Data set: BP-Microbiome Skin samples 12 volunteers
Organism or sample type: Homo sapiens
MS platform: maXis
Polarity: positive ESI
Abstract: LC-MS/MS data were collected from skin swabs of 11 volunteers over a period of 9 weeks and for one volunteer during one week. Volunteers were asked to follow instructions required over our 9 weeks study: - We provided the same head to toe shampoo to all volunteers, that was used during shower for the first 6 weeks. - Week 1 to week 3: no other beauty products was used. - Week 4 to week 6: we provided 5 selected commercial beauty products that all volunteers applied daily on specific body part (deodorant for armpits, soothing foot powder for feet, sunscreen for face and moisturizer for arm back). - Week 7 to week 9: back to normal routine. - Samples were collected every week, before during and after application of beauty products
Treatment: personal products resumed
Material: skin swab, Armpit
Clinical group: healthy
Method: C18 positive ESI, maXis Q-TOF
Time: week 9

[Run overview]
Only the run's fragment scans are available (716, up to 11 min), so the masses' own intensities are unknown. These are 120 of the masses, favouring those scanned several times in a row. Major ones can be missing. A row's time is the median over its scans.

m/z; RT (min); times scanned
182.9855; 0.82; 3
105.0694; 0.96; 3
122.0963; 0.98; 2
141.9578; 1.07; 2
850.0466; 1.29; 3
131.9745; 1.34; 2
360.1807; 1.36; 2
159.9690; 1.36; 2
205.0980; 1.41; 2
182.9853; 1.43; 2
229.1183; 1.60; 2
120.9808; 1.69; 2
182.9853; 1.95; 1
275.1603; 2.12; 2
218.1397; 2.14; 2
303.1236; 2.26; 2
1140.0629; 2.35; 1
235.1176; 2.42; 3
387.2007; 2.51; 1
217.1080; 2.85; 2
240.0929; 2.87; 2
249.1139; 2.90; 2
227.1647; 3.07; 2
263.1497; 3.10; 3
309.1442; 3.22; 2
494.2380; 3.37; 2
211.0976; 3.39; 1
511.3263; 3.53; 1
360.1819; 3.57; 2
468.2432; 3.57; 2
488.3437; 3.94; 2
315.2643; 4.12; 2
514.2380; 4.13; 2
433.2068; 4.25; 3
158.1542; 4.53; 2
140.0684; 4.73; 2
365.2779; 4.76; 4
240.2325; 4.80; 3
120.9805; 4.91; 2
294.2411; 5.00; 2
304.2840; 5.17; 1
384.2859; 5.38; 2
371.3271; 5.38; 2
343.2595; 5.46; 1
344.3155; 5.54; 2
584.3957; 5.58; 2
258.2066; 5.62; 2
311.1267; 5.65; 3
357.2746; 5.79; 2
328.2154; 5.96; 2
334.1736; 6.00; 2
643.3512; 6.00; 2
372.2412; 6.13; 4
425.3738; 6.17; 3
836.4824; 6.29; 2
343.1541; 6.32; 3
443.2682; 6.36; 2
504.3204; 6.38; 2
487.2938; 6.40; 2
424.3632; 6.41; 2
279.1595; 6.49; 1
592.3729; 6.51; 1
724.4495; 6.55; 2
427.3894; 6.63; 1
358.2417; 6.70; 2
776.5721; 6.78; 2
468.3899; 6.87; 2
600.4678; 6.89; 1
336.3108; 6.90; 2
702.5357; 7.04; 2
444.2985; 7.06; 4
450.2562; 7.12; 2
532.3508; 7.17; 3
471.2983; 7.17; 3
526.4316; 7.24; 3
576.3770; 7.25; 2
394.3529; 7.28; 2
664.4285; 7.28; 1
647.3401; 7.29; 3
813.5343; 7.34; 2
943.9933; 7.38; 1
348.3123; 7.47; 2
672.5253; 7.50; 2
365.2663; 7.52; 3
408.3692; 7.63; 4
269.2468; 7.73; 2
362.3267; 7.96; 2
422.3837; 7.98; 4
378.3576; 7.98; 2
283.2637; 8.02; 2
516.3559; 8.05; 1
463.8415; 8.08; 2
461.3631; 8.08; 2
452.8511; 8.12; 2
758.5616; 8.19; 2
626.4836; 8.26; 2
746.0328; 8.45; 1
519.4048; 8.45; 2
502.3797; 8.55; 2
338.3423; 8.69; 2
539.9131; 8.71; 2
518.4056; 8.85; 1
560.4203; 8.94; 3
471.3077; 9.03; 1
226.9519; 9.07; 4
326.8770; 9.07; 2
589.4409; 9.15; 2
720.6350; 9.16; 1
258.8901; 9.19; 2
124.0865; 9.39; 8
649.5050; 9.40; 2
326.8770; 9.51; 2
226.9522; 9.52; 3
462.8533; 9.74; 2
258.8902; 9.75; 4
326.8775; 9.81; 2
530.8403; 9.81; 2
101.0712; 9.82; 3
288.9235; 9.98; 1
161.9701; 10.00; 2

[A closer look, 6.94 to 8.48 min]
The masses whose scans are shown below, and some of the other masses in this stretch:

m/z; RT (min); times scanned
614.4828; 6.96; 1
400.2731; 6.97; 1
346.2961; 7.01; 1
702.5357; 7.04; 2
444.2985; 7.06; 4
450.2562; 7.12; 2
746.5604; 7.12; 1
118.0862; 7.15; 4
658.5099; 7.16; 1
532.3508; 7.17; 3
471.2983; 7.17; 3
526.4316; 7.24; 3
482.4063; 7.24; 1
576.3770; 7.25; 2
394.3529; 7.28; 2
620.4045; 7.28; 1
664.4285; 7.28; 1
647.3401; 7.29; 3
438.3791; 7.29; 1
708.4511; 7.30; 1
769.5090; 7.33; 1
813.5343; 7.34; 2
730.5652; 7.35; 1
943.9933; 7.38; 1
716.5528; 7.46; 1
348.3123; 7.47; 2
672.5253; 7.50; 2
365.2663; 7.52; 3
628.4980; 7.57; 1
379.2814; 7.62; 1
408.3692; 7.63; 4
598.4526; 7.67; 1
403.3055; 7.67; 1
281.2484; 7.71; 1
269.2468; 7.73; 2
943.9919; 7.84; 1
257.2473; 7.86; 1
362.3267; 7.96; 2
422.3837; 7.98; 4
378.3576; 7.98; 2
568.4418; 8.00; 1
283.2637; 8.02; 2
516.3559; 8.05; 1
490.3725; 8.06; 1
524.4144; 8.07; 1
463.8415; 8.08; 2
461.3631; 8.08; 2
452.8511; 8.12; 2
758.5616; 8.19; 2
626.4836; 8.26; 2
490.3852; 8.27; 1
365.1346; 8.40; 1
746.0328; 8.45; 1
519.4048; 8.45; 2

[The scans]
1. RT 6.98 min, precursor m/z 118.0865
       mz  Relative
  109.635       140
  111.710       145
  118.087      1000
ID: Ion formula C5H12NO2+; adduct and structure open. This scan alone may not settle the call.

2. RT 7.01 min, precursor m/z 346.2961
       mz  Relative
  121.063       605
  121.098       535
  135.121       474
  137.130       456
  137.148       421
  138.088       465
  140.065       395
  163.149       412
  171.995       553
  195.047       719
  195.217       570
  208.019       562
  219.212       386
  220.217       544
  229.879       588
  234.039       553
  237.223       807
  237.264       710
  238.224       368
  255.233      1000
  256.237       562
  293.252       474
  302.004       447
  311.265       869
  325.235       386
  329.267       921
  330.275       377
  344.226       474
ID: Ion formula probably C19H40NO4+. Some main peaks are unassigned, so the spectrum may be mixed.

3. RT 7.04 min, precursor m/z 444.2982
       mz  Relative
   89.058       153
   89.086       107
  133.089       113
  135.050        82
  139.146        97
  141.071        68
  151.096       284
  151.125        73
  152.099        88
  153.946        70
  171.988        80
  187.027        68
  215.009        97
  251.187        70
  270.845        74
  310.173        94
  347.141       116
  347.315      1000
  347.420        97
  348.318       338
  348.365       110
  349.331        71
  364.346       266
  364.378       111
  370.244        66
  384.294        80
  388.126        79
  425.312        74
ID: C20H46NO7S+; most likely C20H42O7S as [M+NH4]+. No structure assigned. Class: Organic sulfuric acids and derivatives. This scan alone may not settle the call.
Peak assignments: 141.071 C11H9+; 151.096 C6H15O4+; 187.027 C4H11O6S+; 251.187 C12H27O5+; 347.315 C20H43O4+ (H3NO3S lost)
Chance of each structure for C20H42O7S [M+NH4]+: 2-[2-(2-tetradecoxyethoxy)ethoxy]ethyl hydrogen sulfate, CCCCCCCCCCCCCCOCCOCCOCCOS(=O)(=O)O (0.45); something else (0.55)

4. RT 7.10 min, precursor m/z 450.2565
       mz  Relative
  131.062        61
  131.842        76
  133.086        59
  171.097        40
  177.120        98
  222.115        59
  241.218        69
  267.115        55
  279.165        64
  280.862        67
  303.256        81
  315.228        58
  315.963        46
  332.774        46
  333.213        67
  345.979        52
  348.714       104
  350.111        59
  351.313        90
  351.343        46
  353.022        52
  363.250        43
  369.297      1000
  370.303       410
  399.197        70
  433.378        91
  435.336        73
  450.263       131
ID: Ion formula probably C20H42NaO7S+. The selected precursor is its M+1 isotope peak.

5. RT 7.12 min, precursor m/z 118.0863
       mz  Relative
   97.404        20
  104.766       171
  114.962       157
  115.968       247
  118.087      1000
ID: Ion formula probably C5H12NO2+. This scan alone may not settle the call.

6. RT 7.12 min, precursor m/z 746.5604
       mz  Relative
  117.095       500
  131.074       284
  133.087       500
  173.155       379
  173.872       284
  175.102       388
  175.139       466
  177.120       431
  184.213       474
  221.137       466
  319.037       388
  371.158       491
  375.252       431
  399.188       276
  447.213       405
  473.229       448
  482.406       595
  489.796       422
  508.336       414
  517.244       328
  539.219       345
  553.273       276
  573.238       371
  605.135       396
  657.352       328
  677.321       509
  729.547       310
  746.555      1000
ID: Ion formula probably C37H80NO13+. This scan alone may not settle the call. Some main peaks are unassigned, so the spectrum may be mixed.

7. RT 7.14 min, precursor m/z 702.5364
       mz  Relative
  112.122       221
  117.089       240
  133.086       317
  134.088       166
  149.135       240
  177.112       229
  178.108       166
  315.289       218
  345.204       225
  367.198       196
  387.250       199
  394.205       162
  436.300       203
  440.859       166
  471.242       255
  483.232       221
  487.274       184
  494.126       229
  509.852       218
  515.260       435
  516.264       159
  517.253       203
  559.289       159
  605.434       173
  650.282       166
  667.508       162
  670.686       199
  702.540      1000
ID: Ion formula probably C35H76NO12+. This scan alone may not settle the call. Some main peaks are unassigned, so the spectrum may be mixed.

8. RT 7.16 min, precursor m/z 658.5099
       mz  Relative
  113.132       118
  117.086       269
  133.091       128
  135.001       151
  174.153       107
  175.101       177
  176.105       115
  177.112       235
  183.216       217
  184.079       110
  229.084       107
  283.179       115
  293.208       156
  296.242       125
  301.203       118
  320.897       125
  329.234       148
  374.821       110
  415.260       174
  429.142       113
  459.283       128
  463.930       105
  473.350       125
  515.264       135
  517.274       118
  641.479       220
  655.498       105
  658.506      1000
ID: Ion formula probably C33H72NO11+. This scan alone may not settle the call.

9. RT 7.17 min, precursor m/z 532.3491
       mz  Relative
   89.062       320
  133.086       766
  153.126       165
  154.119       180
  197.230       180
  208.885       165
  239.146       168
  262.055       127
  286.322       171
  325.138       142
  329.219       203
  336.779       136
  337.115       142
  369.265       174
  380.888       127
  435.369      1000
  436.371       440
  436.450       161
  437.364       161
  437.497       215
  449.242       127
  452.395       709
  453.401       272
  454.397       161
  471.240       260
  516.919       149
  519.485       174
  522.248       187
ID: Ion formula probably C24H54NO9S+. This scan alone may not settle the call. Some main peaks are unassigned, so the spectrum may be mixed.

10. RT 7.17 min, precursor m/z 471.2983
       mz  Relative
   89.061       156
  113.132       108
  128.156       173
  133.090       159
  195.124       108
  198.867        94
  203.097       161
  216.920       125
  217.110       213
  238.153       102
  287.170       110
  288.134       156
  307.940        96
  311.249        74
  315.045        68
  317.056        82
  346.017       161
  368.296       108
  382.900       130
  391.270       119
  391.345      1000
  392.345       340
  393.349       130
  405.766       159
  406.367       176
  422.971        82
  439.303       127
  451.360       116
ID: Ion formula C22H47O8S+; adduct and structure open. This scan alone may not settle the call. Some main peaks are unassigned, so the spectrum may be mixed.

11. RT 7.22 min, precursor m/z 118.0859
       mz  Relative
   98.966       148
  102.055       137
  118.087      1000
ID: Ion formula C5H12NO2+; adduct and structure open.

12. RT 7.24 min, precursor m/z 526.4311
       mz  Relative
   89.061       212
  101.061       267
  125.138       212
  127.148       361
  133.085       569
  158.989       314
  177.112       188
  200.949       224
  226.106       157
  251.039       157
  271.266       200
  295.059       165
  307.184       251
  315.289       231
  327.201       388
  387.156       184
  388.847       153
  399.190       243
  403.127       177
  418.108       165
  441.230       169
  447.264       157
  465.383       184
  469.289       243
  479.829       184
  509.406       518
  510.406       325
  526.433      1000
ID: Ion formula probably C27H60NO8+. This scan alone may not settle the call. Some main peaks are unassigned, so the spectrum may be mixed.

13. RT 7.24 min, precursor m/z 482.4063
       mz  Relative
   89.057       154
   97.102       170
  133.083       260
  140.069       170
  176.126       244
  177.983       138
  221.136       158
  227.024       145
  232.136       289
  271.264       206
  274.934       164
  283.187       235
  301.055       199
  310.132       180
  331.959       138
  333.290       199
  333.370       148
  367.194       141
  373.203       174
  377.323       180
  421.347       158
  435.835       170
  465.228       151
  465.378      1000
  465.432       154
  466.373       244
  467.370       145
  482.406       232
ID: Ion formula C25H56NO7+; adduct and structure open. This scan alone may not settle the call. Some main peaks are unassigned, so the spectrum may be mixed.

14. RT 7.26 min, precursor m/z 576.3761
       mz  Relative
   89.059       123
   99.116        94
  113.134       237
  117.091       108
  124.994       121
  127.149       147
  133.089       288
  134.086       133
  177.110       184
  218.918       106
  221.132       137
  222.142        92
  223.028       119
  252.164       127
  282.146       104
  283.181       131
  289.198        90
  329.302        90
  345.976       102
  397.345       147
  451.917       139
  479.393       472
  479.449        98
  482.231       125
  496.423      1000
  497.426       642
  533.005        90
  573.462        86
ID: Low-mass fragments fit 127.149 C9H19+, 99.116 C7H15+, 89.059 C4H9O2+. No formula scored well. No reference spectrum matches.

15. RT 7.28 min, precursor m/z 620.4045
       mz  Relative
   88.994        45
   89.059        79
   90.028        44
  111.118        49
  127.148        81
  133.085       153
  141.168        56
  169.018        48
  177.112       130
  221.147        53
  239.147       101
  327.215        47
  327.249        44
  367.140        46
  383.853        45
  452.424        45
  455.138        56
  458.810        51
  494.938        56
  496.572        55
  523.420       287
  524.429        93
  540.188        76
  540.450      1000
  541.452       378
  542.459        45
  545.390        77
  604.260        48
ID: Ion formula probably C28H62NO11S+. Another ion of the same compound would help confirm this.

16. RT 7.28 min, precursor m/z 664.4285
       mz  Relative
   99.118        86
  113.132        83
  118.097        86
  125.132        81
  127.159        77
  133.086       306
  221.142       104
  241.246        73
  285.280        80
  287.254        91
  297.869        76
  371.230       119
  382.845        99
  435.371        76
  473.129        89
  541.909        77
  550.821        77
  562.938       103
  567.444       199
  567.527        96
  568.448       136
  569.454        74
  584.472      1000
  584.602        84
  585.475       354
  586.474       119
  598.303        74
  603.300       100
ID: Neutral losses: SO3 to 584.472. Low-mass fragments fit 125.132 C9H17+, 118.097 C4H12N3O+, 113.132 C8H17+, 99.118 C7H15+. No formula scored well. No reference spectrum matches.

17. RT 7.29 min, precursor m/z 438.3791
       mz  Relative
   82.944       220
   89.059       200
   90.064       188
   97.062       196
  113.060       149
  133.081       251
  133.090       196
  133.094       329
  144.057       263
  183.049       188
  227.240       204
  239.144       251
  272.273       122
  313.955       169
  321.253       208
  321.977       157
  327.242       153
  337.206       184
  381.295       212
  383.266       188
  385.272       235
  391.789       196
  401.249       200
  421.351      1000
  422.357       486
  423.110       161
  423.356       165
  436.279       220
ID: Ion formula C23H52NO6+; adduct and structure open. This scan alone may not settle the call. Some main peaks are unassigned, so the spectrum may be mixed.

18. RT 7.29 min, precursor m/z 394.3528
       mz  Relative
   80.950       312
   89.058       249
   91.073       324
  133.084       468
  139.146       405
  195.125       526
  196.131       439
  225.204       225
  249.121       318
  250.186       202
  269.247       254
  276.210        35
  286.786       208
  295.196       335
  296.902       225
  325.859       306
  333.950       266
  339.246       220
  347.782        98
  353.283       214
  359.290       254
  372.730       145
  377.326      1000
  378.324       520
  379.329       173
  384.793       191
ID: Ion formula C21H48NO5+; adduct and structure open. This scan alone may not settle the call. Some main peaks are unassigned, so the spectrum may be mixed.

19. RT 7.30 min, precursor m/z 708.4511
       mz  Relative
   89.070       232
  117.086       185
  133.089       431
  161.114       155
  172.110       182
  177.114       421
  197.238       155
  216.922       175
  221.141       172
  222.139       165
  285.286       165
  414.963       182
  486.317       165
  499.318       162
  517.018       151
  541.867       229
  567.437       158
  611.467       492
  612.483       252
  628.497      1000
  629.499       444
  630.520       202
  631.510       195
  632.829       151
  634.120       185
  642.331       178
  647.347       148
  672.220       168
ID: Neutral losses: SO3 to 628.497. Low-mass fragments fit 89.070 C3H9N2O+. No formula scored well. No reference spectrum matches.

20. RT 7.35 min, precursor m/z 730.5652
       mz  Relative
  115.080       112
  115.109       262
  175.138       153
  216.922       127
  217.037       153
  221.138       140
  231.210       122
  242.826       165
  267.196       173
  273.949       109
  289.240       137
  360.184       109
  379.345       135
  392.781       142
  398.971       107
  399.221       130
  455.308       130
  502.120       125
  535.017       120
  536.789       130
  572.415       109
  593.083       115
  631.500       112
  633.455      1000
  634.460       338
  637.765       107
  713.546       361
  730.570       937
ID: Ion formula probably C37H80NO12+. Another ion of the same compound would help confirm this.

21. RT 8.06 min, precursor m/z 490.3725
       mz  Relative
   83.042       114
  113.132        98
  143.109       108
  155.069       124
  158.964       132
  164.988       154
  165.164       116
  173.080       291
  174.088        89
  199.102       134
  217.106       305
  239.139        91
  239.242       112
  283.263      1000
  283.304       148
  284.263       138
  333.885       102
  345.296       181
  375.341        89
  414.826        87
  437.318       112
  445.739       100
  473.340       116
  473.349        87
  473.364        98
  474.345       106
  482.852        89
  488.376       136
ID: Ion formula probably C26H52NO7+.
Peak assignments: 113.132 C8H17+; 155.069 C8H11O3+; 165.164 C12H21+; 173.080 C8H13O4+; 217.106 C10H17O5+; 283.263 C18H35O2+; 345.296 C20H41O4+; 473.349 C26H49O7+ (NH3 lost); 474.345 C25H48NO7+ (CH4 lost)

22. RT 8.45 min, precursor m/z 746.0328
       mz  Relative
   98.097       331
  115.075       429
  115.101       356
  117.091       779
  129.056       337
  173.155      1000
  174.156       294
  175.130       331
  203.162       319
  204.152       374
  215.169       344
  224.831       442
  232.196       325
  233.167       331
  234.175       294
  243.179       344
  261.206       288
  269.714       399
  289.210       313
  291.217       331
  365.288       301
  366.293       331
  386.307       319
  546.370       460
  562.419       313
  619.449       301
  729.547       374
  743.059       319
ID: Low-mass fragments fit 98.097 C6H12N+. No formula scored well. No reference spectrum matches.

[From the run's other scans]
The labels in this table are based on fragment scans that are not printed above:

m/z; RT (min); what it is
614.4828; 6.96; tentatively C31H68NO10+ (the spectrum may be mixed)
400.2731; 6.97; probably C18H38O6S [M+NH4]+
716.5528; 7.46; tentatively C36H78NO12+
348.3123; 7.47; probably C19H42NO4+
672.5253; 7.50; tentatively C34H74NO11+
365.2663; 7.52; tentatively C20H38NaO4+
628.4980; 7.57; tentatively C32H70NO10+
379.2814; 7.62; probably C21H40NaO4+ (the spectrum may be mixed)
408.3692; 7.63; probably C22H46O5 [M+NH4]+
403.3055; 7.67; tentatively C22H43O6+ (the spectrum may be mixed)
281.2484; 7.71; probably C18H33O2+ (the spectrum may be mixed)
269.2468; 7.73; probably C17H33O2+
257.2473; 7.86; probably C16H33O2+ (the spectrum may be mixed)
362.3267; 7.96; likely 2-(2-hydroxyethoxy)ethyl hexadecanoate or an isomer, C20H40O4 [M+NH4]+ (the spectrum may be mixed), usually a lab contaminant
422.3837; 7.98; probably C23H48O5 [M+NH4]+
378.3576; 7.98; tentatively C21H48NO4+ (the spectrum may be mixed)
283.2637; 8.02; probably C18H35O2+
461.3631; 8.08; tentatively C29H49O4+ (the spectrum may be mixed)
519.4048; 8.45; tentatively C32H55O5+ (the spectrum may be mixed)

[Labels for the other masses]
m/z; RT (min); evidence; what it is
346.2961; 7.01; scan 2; tentatively C19H40NO4+ (the spectrum may be mixed)
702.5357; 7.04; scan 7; tentatively C35H76NO12+ (the spectrum may be mixed)
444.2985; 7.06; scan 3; probably C20H42O7S [M+NH4]+
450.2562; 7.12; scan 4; perhaps an isotope peak of C20H42NaO7S+
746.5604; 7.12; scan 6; tentatively C37H80NO13+ (the spectrum may be mixed)
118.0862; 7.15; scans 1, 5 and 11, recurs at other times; probably C5H12NO2+ (perhaps background, or a peak's tail)
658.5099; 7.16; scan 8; tentatively C33H72NO11+
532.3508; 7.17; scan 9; tentatively C24H54NO9S+ (the spectrum may be mixed), in a PEG-type series, so probably a contaminant
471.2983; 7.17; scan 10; probably C22H47O8S+ (the spectrum may be mixed)
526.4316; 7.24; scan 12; tentatively C27H60NO8+ (the spectrum may be mixed)
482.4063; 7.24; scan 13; probably C25H56NO7+ (the spectrum may be mixed)
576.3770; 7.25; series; probably a PEG-type polymer or detergent, in a series with steps of C2H4O
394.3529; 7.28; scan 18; probably C21H48NO5+ (the spectrum may be mixed)
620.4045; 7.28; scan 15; tentatively C28H62NO11S+, in a PEG-type series, so probably a contaminant
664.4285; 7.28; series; probably a PEG-type polymer or detergent, in a series with steps of C2H4O
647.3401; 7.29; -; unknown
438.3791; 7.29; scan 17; probably C23H52NO6+ (the spectrum may be mixed)
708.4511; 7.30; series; probably a PEG-type polymer or detergent, in a series with steps of C2H4O
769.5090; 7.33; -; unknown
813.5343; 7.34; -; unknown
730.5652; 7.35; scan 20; tentatively C37H80NO12+
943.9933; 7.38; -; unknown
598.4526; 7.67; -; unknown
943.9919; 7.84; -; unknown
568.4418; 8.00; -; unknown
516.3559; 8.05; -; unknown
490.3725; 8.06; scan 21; tentatively C26H52NO7+
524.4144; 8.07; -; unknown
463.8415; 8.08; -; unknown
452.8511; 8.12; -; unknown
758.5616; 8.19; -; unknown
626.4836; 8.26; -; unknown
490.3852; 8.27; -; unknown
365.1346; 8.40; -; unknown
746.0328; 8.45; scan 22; unknown